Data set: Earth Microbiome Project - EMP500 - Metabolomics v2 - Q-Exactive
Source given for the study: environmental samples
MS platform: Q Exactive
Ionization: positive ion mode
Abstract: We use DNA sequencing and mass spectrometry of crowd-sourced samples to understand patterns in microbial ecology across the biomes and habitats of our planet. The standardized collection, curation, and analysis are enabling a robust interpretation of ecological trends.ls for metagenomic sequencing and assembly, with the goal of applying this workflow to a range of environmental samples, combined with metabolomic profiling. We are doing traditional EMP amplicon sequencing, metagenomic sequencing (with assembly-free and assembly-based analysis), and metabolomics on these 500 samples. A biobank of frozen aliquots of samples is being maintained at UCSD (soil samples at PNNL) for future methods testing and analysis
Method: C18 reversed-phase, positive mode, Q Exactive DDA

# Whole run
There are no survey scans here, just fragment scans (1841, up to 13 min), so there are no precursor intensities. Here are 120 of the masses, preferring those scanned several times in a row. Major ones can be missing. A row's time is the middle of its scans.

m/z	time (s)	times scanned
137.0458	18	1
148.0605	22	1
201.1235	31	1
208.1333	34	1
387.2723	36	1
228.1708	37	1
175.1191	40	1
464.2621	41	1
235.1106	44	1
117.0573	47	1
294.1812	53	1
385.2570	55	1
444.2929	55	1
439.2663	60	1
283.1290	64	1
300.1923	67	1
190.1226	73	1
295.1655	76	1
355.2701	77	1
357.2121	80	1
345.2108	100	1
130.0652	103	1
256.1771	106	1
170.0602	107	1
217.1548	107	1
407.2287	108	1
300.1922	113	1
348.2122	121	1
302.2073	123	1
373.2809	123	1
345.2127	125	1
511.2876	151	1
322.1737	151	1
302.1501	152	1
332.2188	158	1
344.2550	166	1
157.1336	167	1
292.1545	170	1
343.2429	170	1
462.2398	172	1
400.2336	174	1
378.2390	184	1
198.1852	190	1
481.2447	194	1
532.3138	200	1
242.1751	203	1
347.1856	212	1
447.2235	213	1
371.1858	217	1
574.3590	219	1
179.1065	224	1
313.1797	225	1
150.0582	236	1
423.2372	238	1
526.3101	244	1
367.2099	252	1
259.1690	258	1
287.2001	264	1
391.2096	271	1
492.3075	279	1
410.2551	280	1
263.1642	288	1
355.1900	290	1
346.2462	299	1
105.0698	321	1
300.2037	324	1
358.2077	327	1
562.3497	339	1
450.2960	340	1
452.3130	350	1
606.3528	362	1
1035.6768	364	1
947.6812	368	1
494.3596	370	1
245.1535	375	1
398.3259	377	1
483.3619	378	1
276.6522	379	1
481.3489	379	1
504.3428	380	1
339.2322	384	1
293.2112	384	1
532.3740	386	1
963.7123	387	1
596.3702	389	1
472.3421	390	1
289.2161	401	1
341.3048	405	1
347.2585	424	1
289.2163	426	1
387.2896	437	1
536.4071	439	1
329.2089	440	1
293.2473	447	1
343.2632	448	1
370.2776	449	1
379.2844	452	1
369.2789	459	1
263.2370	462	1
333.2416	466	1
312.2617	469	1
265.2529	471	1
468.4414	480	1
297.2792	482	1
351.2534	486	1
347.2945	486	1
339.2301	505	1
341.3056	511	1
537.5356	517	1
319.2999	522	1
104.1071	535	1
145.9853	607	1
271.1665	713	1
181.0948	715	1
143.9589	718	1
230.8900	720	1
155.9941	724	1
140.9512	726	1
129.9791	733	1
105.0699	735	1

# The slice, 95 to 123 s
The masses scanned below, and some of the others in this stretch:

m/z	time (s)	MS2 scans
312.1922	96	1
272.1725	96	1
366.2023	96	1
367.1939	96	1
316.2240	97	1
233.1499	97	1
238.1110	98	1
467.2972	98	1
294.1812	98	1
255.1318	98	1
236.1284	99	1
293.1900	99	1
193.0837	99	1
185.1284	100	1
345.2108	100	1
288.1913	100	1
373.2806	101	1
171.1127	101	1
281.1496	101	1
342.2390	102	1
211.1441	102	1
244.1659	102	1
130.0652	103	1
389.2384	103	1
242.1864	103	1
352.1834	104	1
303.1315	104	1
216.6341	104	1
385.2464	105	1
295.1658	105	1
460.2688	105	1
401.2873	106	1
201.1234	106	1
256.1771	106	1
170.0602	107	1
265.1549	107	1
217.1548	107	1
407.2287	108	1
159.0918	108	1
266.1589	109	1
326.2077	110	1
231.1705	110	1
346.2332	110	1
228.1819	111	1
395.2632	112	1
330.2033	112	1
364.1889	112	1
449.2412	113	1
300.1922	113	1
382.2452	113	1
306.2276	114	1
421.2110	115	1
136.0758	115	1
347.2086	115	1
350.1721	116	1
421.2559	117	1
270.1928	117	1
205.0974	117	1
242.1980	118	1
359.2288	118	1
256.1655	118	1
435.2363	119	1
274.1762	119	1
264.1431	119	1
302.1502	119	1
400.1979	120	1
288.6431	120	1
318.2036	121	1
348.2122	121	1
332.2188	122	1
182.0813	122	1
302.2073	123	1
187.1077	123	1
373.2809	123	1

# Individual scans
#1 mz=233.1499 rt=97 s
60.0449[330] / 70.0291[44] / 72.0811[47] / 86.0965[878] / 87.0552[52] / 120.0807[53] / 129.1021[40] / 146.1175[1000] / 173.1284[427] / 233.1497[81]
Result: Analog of Ser-Ile (CCC(C)C(NC(=O)C(N)CO)C(=O)O); mass difference +14.0157, +CH2. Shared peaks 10, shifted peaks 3. Ion C10H21N2O4+, neutral C10H20N2O4. Most simply one more CH2 (methylated form or homolog), position undetermined. The scaffold is a hypothesis.
Fragment ions:
  60.0449 C2H6NO+
  72.0811 C4H10N+
  86.0965 C5H12N+
  87.0552 C3H7N2O+
  146.1175 C7H16NO2+
  173.1284 C8H17N2O2+
  233.1497 C10H21N2O4+ precursor

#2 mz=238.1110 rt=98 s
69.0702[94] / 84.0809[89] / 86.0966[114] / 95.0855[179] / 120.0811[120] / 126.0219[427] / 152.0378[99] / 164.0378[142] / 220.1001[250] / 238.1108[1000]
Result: C9H20NO4S+; most likely C9H19NO4S as [M+H]+. No structure assigned. Likely class: Organic sulfonic acids and derivatives.
Fragment ions:
  69.0702 C5H9+
  84.0809 C5H10N+
  86.0966 C5H12N+
  95.0855 C7H11+
  120.0811 C8H10N+
  126.0219 C2H8NO3S+
  152.0378 C4H10NO3S+
  164.0378 C5H10NO3S+
  220.1001 C9H18NO3S+
  238.1108 C9H20NO4S+ precursor

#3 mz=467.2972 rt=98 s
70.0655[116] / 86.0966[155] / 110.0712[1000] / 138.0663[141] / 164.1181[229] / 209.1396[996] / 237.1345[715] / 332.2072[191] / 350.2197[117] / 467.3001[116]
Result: C22H39N6O5+; most likely C22H38N6O5 as [M+H]+. No structure assigned. Likely class: Polypeptides.
Fragment ions:
  70.0655 C4H8N+
  86.0966 C5H12N+
  110.0712 C5H8N3+
  138.0663 C6H8N3O+
  164.1181 C9H14N3+
  209.1396 C10H17N4O+
  237.1345 C11H17N4O2+
  332.2072 C17H26N5O2+
  350.2197 C17H28N5O3+
  467.3001 C22H39N6O5+ precursor

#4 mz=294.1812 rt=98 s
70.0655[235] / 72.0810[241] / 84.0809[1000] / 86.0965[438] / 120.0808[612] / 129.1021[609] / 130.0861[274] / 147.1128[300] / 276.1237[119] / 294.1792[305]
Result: The ion is C15H24N3O3+. Likely class: Carboxylic acids and derivatives.
Fragment ions:
  70.0655 C4H8N+
  72.0810 C4H10N+
  84.0809 C5H10N+
  86.0965 C5H12N+
  120.0808 C8H10N+
  129.1021 C6H13N2O+
  130.0861 C6H12NO2+
  147.1128 C6H15N2O2+
  294.1792 C15H24N3O3+ precursor

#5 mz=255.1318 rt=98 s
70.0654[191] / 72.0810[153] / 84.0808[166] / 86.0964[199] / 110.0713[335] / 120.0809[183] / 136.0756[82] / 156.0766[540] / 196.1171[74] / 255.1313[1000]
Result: C10H20N2NaO4+; most likely C10H20N2O4 as [M+Na]+. No structure assigned. Likely class: Carboxylic acids and derivatives. This ion alone may not settle the call.
Fragment ions:
  70.0654 C4H8N+
  72.0810 C4H10N+
  84.0808 C5H10N+
  86.0964 C5H12N+
  120.0809 C8H10N+
  136.0756 C8H10NO+
  255.1313 C10H20N2NaO4+ precursor

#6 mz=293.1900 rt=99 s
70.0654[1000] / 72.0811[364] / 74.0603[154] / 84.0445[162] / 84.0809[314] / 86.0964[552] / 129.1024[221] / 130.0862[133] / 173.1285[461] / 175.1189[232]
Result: By mass alone: 173.1285 C8H17N2O2+, 130.0862 C6H12NO2+, 129.1024 C6H13N2O+, 86.0964 C5H12N+, 84.0809 C5H10N+, 84.0445 C4H6NO+, 74.0603 C3H8NO+, 72.0811 C4H10N+, 70.0654 C4H8N+. Commonly read as 86.0964 (leucine or isoleucine immonium), 84.0809 (lysine or pipecolate immonium), 84.0445 (glutamate or glutamine fragment), though other structures fit.

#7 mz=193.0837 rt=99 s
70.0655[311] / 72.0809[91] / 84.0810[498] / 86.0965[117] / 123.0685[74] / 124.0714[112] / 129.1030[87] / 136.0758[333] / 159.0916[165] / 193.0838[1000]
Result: By mass alone: 136.0758 C8H10NO+, 86.0965 C5H12N+, 84.0810 C5H10N+, 72.0809 C4H10N+, 70.0655 C4H8N+. Commonly read as 136.0758 (tyrosine immonium), 86.0965 (leucine or isoleucine immonium), 84.0810 (lysine or pipecolate immonium), though other structures fit.

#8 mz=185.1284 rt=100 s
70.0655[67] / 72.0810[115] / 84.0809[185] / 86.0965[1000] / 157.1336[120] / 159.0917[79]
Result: The ion is C9H17N2O2+. Likely class: Carboxylic acids and derivatives.
Fragment ions:
  70.0655 C4H8N+
  72.0810 C4H10N+
  84.0809 C5H10N+
  86.0965 C5H12N+
  157.1336 C8H17N2O+

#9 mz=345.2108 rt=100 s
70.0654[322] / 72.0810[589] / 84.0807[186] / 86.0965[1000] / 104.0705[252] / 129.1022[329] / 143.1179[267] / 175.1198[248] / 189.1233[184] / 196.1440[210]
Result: By mass alone: 143.1179 C7H15N2O+, 129.1022 C6H13N2O+, 104.0705 C4H10NO2+, 86.0965 C5H12N+, 84.0807 C5H10N+, 72.0810 C4H10N+, 70.0654 C4H8N+. Commonly read as 86.0965 (leucine or isoleucine immonium), 84.0807 (lysine or pipecolate immonium), 70.0654 (proline immonium), though other structures fit.

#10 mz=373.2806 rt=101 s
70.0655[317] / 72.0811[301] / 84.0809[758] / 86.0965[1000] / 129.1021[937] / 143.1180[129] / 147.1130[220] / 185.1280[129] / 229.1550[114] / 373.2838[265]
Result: [M+H]+ of C18H36N4O4; a weak lead is Lys-Ile-Leu, CCC(C)C(NC(=O)C(N)CCCCN)C(=O)NC(CC(C)C)C(=O)O or something close to it. Likely class: Polypeptides.
Fragment ions:
  70.0655 C4H8N+
  72.0811 C4H10N+
  84.0809 C5H10N+
  86.0965 C5H12N+
  129.1021 C6H13N2O+
  143.1180 C7H15N2O+
  147.1130 C6H15N2O2+
  185.1280 C9H17N2O2+
  229.1550 C11H21N2O3+
  373.2838 C18H37N4O4+ precursor

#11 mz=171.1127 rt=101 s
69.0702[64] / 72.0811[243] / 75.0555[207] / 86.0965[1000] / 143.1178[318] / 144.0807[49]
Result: The ion is C8H15N2O2+. Likely class: Carboxylic acids and derivatives.
Fragment ions:
  69.0702 C5H9+
  72.0811 C4H10N+
  75.0555 C2H7N2O+
  86.0965 C5H12N+
  143.1178 C7H15N2O+

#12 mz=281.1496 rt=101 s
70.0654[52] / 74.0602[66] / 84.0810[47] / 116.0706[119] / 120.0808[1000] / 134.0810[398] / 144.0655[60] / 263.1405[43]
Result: C14H21N2O4+; most likely C14H20N2O4 as [M+H]+. No structure assigned. Likely class: Carboxylic acids and derivatives.
Fragment ions:
  70.0654 C4H8N+
  74.0602 C3H8NO+
  84.0810 C5H10N+
  116.0706 C5H10NO2+
  120.0808 C8H10N+
  134.0810 C5H12NO3+
  144.0655 C6H10NO3+
Candidates for C14H20N2O4 [M+H]+, with the chance of each:
  COC(=O)C(NC(=O)C(N)Cc1ccccc1)C(C)O (in silico) (0.21)
  none of these (0.79)

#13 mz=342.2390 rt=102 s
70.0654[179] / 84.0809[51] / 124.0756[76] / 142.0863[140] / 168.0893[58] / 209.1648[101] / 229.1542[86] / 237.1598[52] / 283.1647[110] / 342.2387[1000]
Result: Ion formula probably C17H32N3O4+.
Fragment ions:
  70.0654 C4H8N+
  84.0809 C5H10N+
  124.0756 C7H10NO+
  142.0863 C7H12NO2+
  168.0893 C8H12N2O2+•
  209.1648 C12H21N2O+
  229.1542 C11H21N2O3+
  237.1598 C13H21N2O2+
  283.1647 C14H23N2O4+
  342.2387 C17H32N3O4+ precursor

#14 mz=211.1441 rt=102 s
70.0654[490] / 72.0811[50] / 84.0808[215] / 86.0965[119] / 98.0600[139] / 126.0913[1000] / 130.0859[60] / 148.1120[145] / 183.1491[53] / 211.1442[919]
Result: The ion is C11H19N2O2+.
Fragment ions:
  70.0654 C4H8N+
  72.0811 C4H10N+
  84.0808 C5H10N+
  86.0965 C5H12N+
  98.0600 C5H8NO+
  126.0913 C7H12NO+
  130.0859 C6H12NO2+
  148.1120 C10H14N+
  183.1491 C10H19N2O+
  211.1442 C11H19N2O2+ precursor

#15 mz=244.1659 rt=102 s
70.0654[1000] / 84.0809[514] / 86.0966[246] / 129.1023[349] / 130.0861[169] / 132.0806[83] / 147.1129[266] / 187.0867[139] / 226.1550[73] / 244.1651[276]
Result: C11H22N3O3+; most likely C11H21N3O3 as [M+H]+. No structure assigned. Likely class: Carboxylic acids and derivatives.
Fragment ions:
  70.0654 C4H8N+
  84.0809 C5H10N+
  86.0966 C5H12N+
  129.1023 C6H13N2O+
  130.0861 C6H12NO2+
  132.0806 C9H10N+
  147.1129 C6H15N2O2+
  226.1550 C11H20N3O2+
  244.1651 C11H22N3O3+ precursor
Candidates for C11H21N3O3 [M+H]+, with the chance of each:
  Lysylproline, NCCCCC(N)C(=O)N1CCCC1C(=O)O (0.10)
  prolyllysine, NCCCCC(NC(=O)C1CCCN1)C(=O)O (0.10)
  none of these (0.80)

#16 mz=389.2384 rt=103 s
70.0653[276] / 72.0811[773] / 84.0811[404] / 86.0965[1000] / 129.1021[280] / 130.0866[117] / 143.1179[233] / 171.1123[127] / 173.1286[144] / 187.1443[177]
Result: C17H33N4O6+; most likely C17H32N4O6 as [M+H]+. No structure assigned. Likely class: Polypeptides.
Fragment ions:
  70.0653 C4H8N+
  72.0811 C4H10N+
  84.0811 C5H10N+
  86.0965 C5H12N+
  129.1021 C6H13N2O+
  130.0866 C6H12NO2+
  143.1179 C7H15N2O+
  171.1123 C8H15N2O2+
  173.1286 C8H17N2O2+
  187.1443 C9H19N2O2+

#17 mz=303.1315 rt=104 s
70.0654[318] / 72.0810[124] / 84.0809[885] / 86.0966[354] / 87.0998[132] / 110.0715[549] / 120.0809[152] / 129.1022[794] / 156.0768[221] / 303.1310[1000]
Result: Comes out with scan 12, and the two masses fit one molecule, C14H20N2O4, as [M+H]+ there and [M+Na]+ here. That would make the ion C14H20N2NaO4+.
Fragment ions:
  70.0654 C4H8N+
  72.0810 C4H10N+
  84.0809 C5H10N+
  86.0966 C5H12N+
  120.0809 C8H10N+
  129.1022 C6H13N2O+
  303.1310 C14H20N2NaO4+ precursor

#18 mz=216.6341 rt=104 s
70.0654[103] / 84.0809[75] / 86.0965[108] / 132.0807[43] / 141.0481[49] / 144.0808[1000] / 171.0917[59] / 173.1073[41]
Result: Not annotated.

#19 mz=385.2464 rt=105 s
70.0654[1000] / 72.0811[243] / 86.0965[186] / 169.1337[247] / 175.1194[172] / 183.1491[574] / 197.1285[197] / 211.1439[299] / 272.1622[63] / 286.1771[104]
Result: C18H33N4O5+; most likely C18H32N4O5 as [M+H]+. No structure assigned. Likely class: Polypeptides.
Fragment ions:
  70.0654 C4H8N+
  72.0811 C4H10N+
  86.0965 C5H12N+
  169.1337 C9H17N2O+
  175.1194 C6H15N4O2+
  183.1491 C10H19N2O+
  197.1285 C10H17N2O2+
  211.1439 C11H19N2O2+
Candidates for C18H32N4O5 [M+H]+, with the chance of each:
  CC(C)CC(NC(=O)C1CCCN1C(=O)C(N)C(C)C)C(=O)NCC(=O)O (in silico) (0.14)
  CCC(C)C(NC(=O)C1CCCN1C(=O)C(N)C(C)C)C(=O)NCC(=O)O (in silico) (0.05)
  none of these (0.81)

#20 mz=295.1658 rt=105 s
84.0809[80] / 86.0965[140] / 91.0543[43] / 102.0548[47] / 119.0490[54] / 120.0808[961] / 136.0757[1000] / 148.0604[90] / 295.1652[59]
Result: [M+H]+ of C15H22N2O4: H-Tyr-Ile-OH, CCC(C)C(NC(=O)C(N)Cc1ccc(O)cc1)C(=O)O, or an isomer much like it. Likely class: Carboxylic acids and derivatives.
Fragment ions:
  84.0809 C5H10N+
  86.0965 C5H12N+
  91.0543 C7H7+
  102.0548 C4H8NO2+
  119.0490 C8H7O+
  120.0808 C8H10N+
  136.0757 C8H10NO+
  148.0604 C5H10NO4+
  295.1652 C15H23N2O4+ precursor
Candidates for C15H22N2O4 [M+H]+, with the chance of each:
  H-Tyr-Ile-OH, CCC(C)C(NC(=O)C(N)Cc1ccc(O)cc1)C(=O)O (0.08)
  H-Tyr-Leu-OH, CC(C)CC(NC(=O)C(N)Cc1ccc(O)cc1)C(=O)O (0.08)
  none of these (0.84)

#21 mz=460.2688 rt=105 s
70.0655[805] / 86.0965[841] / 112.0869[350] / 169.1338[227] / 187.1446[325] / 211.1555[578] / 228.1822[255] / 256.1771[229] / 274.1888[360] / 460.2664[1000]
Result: By mass alone: 169.1338 C9H17N2O+, 112.0869 C5H10N3+, 86.0965 C5H12N+, 70.0655 C4H8N+. Commonly read as 86.0965 (leucine or isoleucine immonium), 70.0655 (proline immonium), though other structures fit.

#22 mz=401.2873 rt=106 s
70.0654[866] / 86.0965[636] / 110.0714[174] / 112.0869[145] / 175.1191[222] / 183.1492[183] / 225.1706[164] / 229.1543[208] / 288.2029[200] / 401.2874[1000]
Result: [M+H]+ of C18H36N6O4; a weak lead is Arg-Ile-Ile, CCC(C)C(NC(=O)C(NC(=O)C(N)CCCN=C(N)N)C(C)CC)C(=O)O or something close to it. Likely class: Polypeptides.
Fragment ions:
  70.0654 C4H8N+
  86.0965 C5H12N+
  110.0714 C5H8N3+
  112.0869 C5H10N3+
  175.1191 C6H15N4O2+
  183.1492 C10H19N2O+
  225.1706 C11H21N4O+
  229.1543 C11H21N2O3+
  288.2029 C12H26N5O3+
  401.2874 C18H37N6O4+ precursor
Candidates for C18H36N6O4 [M+H]+, with the chance of each:
  Arg-Ile-Ile, CCC(C)C(NC(=O)C(NC(=O)C(N)CCCN=C(N)N)C(C)CC)C(=O)O (0.07)
  Arg-Leu-Leu, CC(C)CC(NC(=O)C(CC(C)C)NC(=O)C(N)CCCN=C(N)N)C(=O)O (0.05)
  Arg-Leu-Ile, CCC(C)C(NC(=O)C(CC(C)C)NC(=O)C(N)CCCN=C(N)N)C(=O)O (0.04)
  none of these (0.84)

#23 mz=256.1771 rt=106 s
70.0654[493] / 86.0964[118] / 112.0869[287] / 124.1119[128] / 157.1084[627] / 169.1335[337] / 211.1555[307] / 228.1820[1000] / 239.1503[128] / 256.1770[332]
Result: Ion formula probably C11H22N5O2+. Likely class: Carboxylic acids and derivatives.
Fragment ions:
  70.0654 C4H8N+
  86.0964 C5H12N+
  112.0869 C5H10N3+
  124.1119 C8H14N+
  157.1084 C6H13N4O+
  169.1335 C9H17N2O+
  211.1555 C10H19N4O+
  228.1820 C10H22N5O+
  239.1503 C11H19N4O2+
  256.1770 C11H22N5O2+ precursor

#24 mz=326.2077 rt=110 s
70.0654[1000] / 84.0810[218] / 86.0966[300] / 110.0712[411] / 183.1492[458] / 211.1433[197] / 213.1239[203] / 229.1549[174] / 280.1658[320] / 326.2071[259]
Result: C16H28N3O4+; most likely C16H27N3O4 as [M+H]+. No structure assigned.
Fragment ions:
  70.0654 C4H8N+
  84.0810 C5H10N+
  86.0966 C5H12N+
  110.0712 C5H8N3+
  183.1492 C10H19N2O+
  211.1433 C11H19N2O2+
  213.1239 C10H17N2O3+
  229.1549 C11H21N2O3+
  280.1658 C14H22N3O3+
  326.2071 C16H28N3O4+ precursor
Candidates for C16H27N3O4 [M+H]+, with the chance of each:
  Pro-Ile-Pro, CCC(C)C(NC(=O)C1CCCN1)C(=O)N1CCCC1C(=O)O (0.39)
  Pro-Leu-Pro, CC(C)CC(NC(=O)C1CCCN1)C(=O)N1CCCC1C(=O)O (0.07)
  Ile-Pro-Pro, CCC(C)C(N)C(=O)N1CCCC1C(=O)N1CCCC1C(=O)O (0.04)
  none of these (0.50)

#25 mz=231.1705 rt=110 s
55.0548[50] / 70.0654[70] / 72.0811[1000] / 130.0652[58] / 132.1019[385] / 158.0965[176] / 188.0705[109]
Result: C11H23N2O3+; most likely C11H22N2O3 as [M+H]+. No structure assigned. Likely class: Carboxylic acids and derivatives.
Fragment ions:
  55.0548 C4H7+
  70.0654 C4H8N+
  72.0811 C4H10N+
  132.1019 C6H14NO2+
Candidates for C11H22N2O3 [M+H]+, with the chance of each:
  Valylleucine, CC(C)CC(NC(=O)C(N)C(C)C)C(=O)O (0.18)
  ValylIsoleucine, CCC(C)C(NC(=O)C(N)C(C)C)C(=O)O (0.06)
  none of these (0.76)

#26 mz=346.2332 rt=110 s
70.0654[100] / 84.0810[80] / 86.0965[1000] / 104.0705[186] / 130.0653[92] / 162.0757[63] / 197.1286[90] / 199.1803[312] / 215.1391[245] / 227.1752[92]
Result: C16H32N3O5+; most likely C16H31N3O5 as [M+H]+. No structure assigned.
Fragment ions:
  70.0654 C4H8N+
  84.0810 C5H10N+
  86.0965 C5H12N+
  104.0705 C4H10NO2+
  130.0653 C9H8N+
  162.0757 C6H12NO4+
  197.1286 C10H17N2O2+
  199.1803 C11H23N2O+
  215.1391 C10H19N2O3+
  227.1752 C12H23N2O2+

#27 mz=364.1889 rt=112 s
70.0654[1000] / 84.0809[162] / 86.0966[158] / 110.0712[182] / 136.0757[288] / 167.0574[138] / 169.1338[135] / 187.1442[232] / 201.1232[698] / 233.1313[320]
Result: By mass alone: 169.1338 C9H17N2O+, 136.0757 C8H10NO+, 110.0712 C5H8N3+, 86.0966 C5H12N+, 84.0809 C5H10N+, 70.0654 C4H8N+. Commonly read as 136.0757 (tyrosine immonium), 110.0712 (histidine immonium), 86.0966 (leucine or isoleucine immonium), though other structures fit.

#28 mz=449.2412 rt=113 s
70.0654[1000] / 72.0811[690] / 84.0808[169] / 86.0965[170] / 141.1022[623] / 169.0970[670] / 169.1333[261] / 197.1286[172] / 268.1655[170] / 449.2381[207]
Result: C22H33N4O6+; most likely C22H32N4O6 as [M+H]+. No structure assigned. Likely class: Polypeptides.
Fragment ions:
  70.0654 C4H8N+
  72.0811 C4H10N+
  84.0808 C5H10N+
  86.0965 C5H12N+
  141.1022 C7H13N2O+
  169.0970 C8H13N2O2+
  169.1333 C9H17N2O+
  197.1286 C10H17N2O2+
  268.1655 C13H22N3O3+
  449.2381 C22H33N4O6+ precursor
Candidates for C22H32N4O6 [M+H]+, with the chance of each:
  CC(N)C(=O)N1CCCC1C(=O)NC(C(=O)NC(Cc1ccc(O)cc1)C(=O)O)C(C)C (in silico) (0.21)
  none of these (0.79)

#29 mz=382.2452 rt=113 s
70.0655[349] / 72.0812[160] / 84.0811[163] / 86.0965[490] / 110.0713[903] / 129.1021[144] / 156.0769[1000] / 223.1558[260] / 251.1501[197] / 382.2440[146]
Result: [M+H]+ of C18H31N5O4; a weak lead is CCC(C)C(NC(=O)C(N)Cc1cnc[nH]1)C(=O)NC(CC(C)C)C(=O)O or something close to it. Likely class: Polypeptides.
Fragment ions:
  70.0655 C4H8N+
  72.0812 C4H10N+
  84.0811 C5H10N+
  86.0965 C5H12N+
  110.0713 C5H8N3+
  129.1021 C6H13N2O+
  156.0769 C6H10N3O2+
  223.1558 C11H19N4O+
  251.1501 C12H19N4O2+
  382.2440 C18H32N5O4+ precursor

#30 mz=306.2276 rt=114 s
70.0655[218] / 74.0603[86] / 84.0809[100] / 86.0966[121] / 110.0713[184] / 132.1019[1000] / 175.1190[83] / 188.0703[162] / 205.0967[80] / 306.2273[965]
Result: Ion formula probably C15H32NO5+.
Fragment ions:
  70.0655 C4H8N+
  74.0603 C3H8NO+
  84.0809 C5H10N+
  86.0966 C5H12N+
  132.1019 C6H14NO2+
  306.2273 C15H32NO5+ precursor
Candidates for C15H31NO5 [M+H]+, with the chance of each:
  16-propan-2-yl-1,4,7,10,13-pentaoxa-16-azacyclooctadecane, CC(C)N1CCOCCOCCOCCOCCOCC1 (0.39)
  16-propyl-1,4,7,10,13-pentaoxa-16-azacyclooctadecane, CCCN1CCOCCOCCOCCOCCOCC1 (0.09)
  none of these (0.52)

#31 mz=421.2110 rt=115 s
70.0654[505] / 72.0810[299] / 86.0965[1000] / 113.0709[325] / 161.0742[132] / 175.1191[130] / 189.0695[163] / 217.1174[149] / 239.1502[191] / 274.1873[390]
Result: By mass alone: 113.0709 C5H9N2O+, 86.0965 C5H12N+, 72.0810 C4H10N+, 70.0654 C4H8N+. Commonly read as 86.0965 (leucine or isoleucine immonium), 70.0654 (proline immonium), though other structures fit.

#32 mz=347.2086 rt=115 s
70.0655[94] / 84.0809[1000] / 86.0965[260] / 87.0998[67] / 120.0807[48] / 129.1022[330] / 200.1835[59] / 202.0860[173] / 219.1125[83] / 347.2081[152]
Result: Formula candidates: C18H27N4O3+ 0.60. If right, neutral C18H26N4O3, [M+H]+. Under C18H27N4O3+: assigned ions: 219.1125 C12H15N2O2+, 202.0860 C12H12NO2+, 129.1022 C6H13N2O+, 120.0807 C8H10N+, 86.0965 C5H12N+, 84.0809 C5H10N+, 70.0655 C4H8N+.

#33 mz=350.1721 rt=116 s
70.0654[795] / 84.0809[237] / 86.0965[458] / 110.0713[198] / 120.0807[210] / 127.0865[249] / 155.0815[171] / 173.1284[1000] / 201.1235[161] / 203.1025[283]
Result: C14H28N3O5S+; most likely C14H27N3O5S as [M+H]+. No structure assigned. Likely class: Carboxylic acids and derivatives.
Fragment ions:
  70.0654 C4H8N+
  84.0809 C5H10N+
  86.0965 C5H12N+
  110.0713 C5H8N3+
  120.0807 C8H10N+
  127.0865 C6H11N2O+
  155.0815 C7H11N2O2+
  173.1284 C8H17N2O2+
  201.1235 C9H17N2O3+
  203.1025 C8H15N2O4+

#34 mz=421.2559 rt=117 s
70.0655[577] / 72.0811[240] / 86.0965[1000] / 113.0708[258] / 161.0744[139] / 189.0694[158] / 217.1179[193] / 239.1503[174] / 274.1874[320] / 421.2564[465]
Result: C20H33N6O4+; most likely C20H32N6O4 as [M+H]+. No structure assigned.
Fragment ions:
  70.0655 C4H8N+
  72.0811 C4H10N+
  86.0965 C5H12N+
  113.0708 C5H9N2O+
  189.0694 C15H9+
  217.1179 C9H17N2O4+
  239.1503 C11H19N4O2+
  274.1874 C11H24N5O3+
  421.2564 C20H33N6O4+ precursor
Candidates for C20H32N6O4 [M+H]+, with the chance of each:
  Val-Arg-Phe, CC(C)C(N)C(=O)NC(CCCN=C(N)N)C(=O)NC(Cc1ccccc1)C(=O)O (0.48)
  none of these (0.52)

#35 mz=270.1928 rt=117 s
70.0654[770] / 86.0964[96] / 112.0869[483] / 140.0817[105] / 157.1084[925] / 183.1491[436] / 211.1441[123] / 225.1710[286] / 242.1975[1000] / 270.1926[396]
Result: Ion formula probably C12H24N5O2+. Likely class: Carboxylic acids and derivatives.
Fragment ions:
  70.0654 C4H8N+
  86.0964 C5H12N+
  112.0869 C5H10N3+
  140.0817 C6H10N3O+
  157.1084 C6H13N4O+
  183.1491 C10H19N2O+
  211.1441 C11H19N2O2+
  225.1710 C11H21N4O+
  242.1975 C11H24N5O+
  270.1926 C12H24N5O2+ precursor

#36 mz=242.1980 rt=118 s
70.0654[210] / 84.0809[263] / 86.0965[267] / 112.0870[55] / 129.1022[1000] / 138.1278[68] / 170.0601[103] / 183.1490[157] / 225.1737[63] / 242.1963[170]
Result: Formula candidates: C11H24N5O+ 0.85. If right, neutral C11H23N5O, [M+H]+. Under C11H24N5O+: assigned ions: 183.1490 C10H19N2O+, 138.1278 C9H16N+, 129.1022 C6H13N2O+, 112.0870 C5H10N3+, 86.0965 C5H12N+, 84.0809 C5H10N+, 70.0654 C4H8N+.

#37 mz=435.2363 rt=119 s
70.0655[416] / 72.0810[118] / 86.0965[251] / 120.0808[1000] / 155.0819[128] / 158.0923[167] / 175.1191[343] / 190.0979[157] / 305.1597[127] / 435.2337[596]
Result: By mass alone: 158.0923 C6H12N3O2+, 155.0819 C7H11N2O2+, 120.0808 C8H10N+, 86.0965 C5H12N+, 72.0810 C4H10N+, 70.0655 C4H8N+. Commonly read as 120.0808 (phenylalanine immonium), 86.0965 (leucine or isoleucine immonium), 70.0655 (proline immonium), though other structures fit.

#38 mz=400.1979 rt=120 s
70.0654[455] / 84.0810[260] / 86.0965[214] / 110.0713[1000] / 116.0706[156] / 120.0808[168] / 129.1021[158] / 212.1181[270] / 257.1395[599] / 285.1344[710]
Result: [M+H]+ of C20H25N5O4; a weak lead is NC(Cc1cnc[nH]1)C(=O)NC(Cc1ccccc1)C(=O)N1CCCC1C(=O)O or something close to it. Likely class: Carboxylic acids and derivatives.
Fragment ions:
  70.0654 C4H8N+
  84.0810 C5H10N+
  86.0965 C5H12N+
  110.0713 C5H8N3+
  116.0706 C5H10NO2+
  120.0808 C8H10N+
  129.1021 C6H13N2O+
  212.1181 C13H14N3+
  257.1395 C14H17N4O+
  285.1344 C15H17N4O2+
Candidates for C20H25N5O4 [M+H]+, with the chance of each:
  NC(Cc1cnc[nH]1)C(=O)NC(Cc1ccccc1)C(=O)N1CCCC1C(=O)O (0.41)
  none of these (0.59)

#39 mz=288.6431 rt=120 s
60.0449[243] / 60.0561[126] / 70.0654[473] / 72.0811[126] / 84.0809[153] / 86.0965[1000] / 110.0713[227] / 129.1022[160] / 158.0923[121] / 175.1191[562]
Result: By mass alone: 86.0965 C5H12N+, 84.0809 C5H10N+, 72.0811 C4H10N+, 70.0654 C4H8N+, 60.0449 C2H6NO+. Commonly read as 86.0965 (leucine or isoleucine immonium), 84.0809 (lysine or pipecolate immonium), 70.0654 (proline immonium), though other structures fit.

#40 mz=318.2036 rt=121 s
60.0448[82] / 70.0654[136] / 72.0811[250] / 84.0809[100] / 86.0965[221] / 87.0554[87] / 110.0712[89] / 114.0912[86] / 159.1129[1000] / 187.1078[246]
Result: C14H28N3O5+; most likely C14H27N3O5 as [M+H]+. No structure assigned. Likely class: Carboxylic acids and derivatives.
Fragment ions:
  60.0448 C2H6NO+
  70.0654 C4H8N+
  72.0811 C4H10N+
  84.0809 C5H10N+
  86.0965 C5H12N+
  87.0554 C3H7N2O+
  110.0712 C5H8N3+
  114.0912 C6H12NO+
  159.1129 C7H15N2O2+
  187.1078 C8H15N2O3+
Candidates for C14H27N3O5 [M+H]+, with the chance of each:
  Ser-Val-Ile, CCC(C)C(NC(=O)C(NC(=O)C(N)CO)C(C)C)C(=O)O (0.20)
  Ser-Val-Leu, CC(C)CC(NC(=O)C(NC(=O)C(N)CO)C(C)C)C(=O)O (0.15)
  Ser-Leu-Val, CC(C)CC(NC(=O)C(N)CO)C(=O)NC(C(=O)O)C(C)C (0.07)
  none of these (0.58)

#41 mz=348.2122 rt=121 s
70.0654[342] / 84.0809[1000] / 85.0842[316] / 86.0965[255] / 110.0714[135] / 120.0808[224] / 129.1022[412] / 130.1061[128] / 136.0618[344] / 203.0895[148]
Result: By mass alone: 136.0618 C5H6N5+, 129.1022 C6H13N2O+, 120.0808 C8H10N+, 110.0714 C5H8N3+, 86.0965 C5H12N+, 84.0809 C5H10N+, 70.0654 C4H8N+. Commonly read as 136.0618 (protonated adenine), 120.0808 (phenylalanine immonium), 86.0965 (leucine or isoleucine immonium), though other structures fit.

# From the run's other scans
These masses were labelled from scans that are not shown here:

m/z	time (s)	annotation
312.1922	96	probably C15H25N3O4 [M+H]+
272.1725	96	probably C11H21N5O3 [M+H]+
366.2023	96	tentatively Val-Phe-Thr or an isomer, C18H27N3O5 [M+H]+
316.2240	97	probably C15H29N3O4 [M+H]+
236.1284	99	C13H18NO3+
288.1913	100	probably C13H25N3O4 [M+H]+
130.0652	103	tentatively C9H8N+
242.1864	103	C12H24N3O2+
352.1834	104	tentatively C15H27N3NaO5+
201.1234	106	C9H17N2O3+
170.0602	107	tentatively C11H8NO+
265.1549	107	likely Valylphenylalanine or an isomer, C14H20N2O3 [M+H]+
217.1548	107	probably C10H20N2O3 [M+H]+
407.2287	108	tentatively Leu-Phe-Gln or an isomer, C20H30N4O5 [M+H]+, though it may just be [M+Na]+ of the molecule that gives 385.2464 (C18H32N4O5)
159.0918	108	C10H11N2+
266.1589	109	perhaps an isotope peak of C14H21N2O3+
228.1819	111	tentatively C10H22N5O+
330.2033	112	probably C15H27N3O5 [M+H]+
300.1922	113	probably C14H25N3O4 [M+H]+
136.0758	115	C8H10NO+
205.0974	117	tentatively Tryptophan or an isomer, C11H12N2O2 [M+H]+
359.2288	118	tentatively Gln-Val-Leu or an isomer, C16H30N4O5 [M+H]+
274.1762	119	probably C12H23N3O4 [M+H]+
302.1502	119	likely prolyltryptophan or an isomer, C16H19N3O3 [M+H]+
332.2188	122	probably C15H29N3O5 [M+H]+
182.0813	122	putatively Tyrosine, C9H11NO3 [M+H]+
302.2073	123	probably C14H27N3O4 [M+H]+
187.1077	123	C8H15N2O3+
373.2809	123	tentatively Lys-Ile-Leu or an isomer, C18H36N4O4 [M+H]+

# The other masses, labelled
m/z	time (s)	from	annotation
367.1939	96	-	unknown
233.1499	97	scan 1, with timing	probably [M+H]+ of the molecule that gives 255.1318 (C10H20N2O4)
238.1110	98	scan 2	probably C9H19NO4S [M+H]+
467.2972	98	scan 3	probably C22H38N6O5 [M+H]+
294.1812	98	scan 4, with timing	probably [M+H-H2O]+ of the molecule that gives 312.1922 (C15H25N3O4)
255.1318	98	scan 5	probably C10H20N2O4 [M+Na]+
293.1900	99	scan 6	unknown
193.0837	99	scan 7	unknown
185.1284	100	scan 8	C9H17N2O2+
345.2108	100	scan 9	unknown
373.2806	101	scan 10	tentatively Lys-Ile-Leu or an isomer, C18H36N4O4 [M+H]+
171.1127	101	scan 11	C8H15N2O2+
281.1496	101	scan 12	probably C14H20N2O4 [M+H]+
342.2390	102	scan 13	tentatively C17H32N3O4+
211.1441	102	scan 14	C11H19N2O2+
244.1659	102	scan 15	probably C11H21N3O3 [M+H]+
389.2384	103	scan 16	probably C17H32N4O6 [M+H]+
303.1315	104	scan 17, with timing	probably [M+Na]+ of the molecule that gives 281.1496 (C14H20N2O4)
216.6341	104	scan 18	unknown
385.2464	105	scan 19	probably C18H32N4O5 [M+H]+
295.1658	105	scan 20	H-Tyr-Ile-OH or an isomer, C15H22N2O4 [M+H]+
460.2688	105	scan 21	unknown
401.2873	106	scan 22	tentatively Arg-Ile-Ile or an isomer, C18H36N6O4 [M+H]+
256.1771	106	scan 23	tentatively C11H22N5O2+
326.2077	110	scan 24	probably C16H27N3O4 [M+H]+
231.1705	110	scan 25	probably C11H22N2O3 [M+H]+
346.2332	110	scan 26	probably C16H31N3O5 [M+H]+
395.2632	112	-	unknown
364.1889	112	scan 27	unknown
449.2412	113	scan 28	probably C22H32N4O6 [M+H]+
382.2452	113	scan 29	tentatively CCC(C)C(NC(=O)C(N)Cc1cnc[nH]1)C(=O)NC(CC(C)C)C(=O)O or an isomer, C18H31N5O4 [M+H]+
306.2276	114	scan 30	tentatively C15H32NO5+
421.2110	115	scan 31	unknown
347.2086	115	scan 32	unknown
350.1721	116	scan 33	probably C14H27N3O5S [M+H]+
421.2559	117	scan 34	probably C20H32N6O4 [M+H]+
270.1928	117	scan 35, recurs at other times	tentatively C12H24N5O2+ (perhaps background, or a peak's tail)
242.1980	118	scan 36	unknown
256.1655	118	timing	probably [M+H-H2O]+ of the molecule that gives 274.1762 (C12H23N3O4)
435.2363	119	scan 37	unknown
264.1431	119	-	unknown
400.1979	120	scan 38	tentatively NC(Cc1cnc[nH]1)C(=O)NC(Cc1ccccc1)C(=O)N1CCCC1C(=O)O or an isomer, C20H25N5O4 [M+H]+
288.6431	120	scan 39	unknown
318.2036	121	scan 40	probably C14H27N3O5 [M+H]+
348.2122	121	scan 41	unknown

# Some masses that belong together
- At 96 s, 2 masses probably come from one molecule, C15H25N3O4: 312.1922 [M+H]+ and 294.1812 [M+H-H2O]+.
- At 98 s, 2 masses probably come from one molecule, C10H20N2O4: 255.1318 [M+Na]+ and 233.1499 [M+H]+.
- At 101 s, 2 masses probably come from one molecule, C14H20N2O4: 281.1496 [M+H]+ and 303.1315 [M+Na]+.
- At 119 s, 2 masses probably come from one molecule, C12H23N3O4: 274.1762 [M+H]+ and 256.1655 [M+H-H2O]+.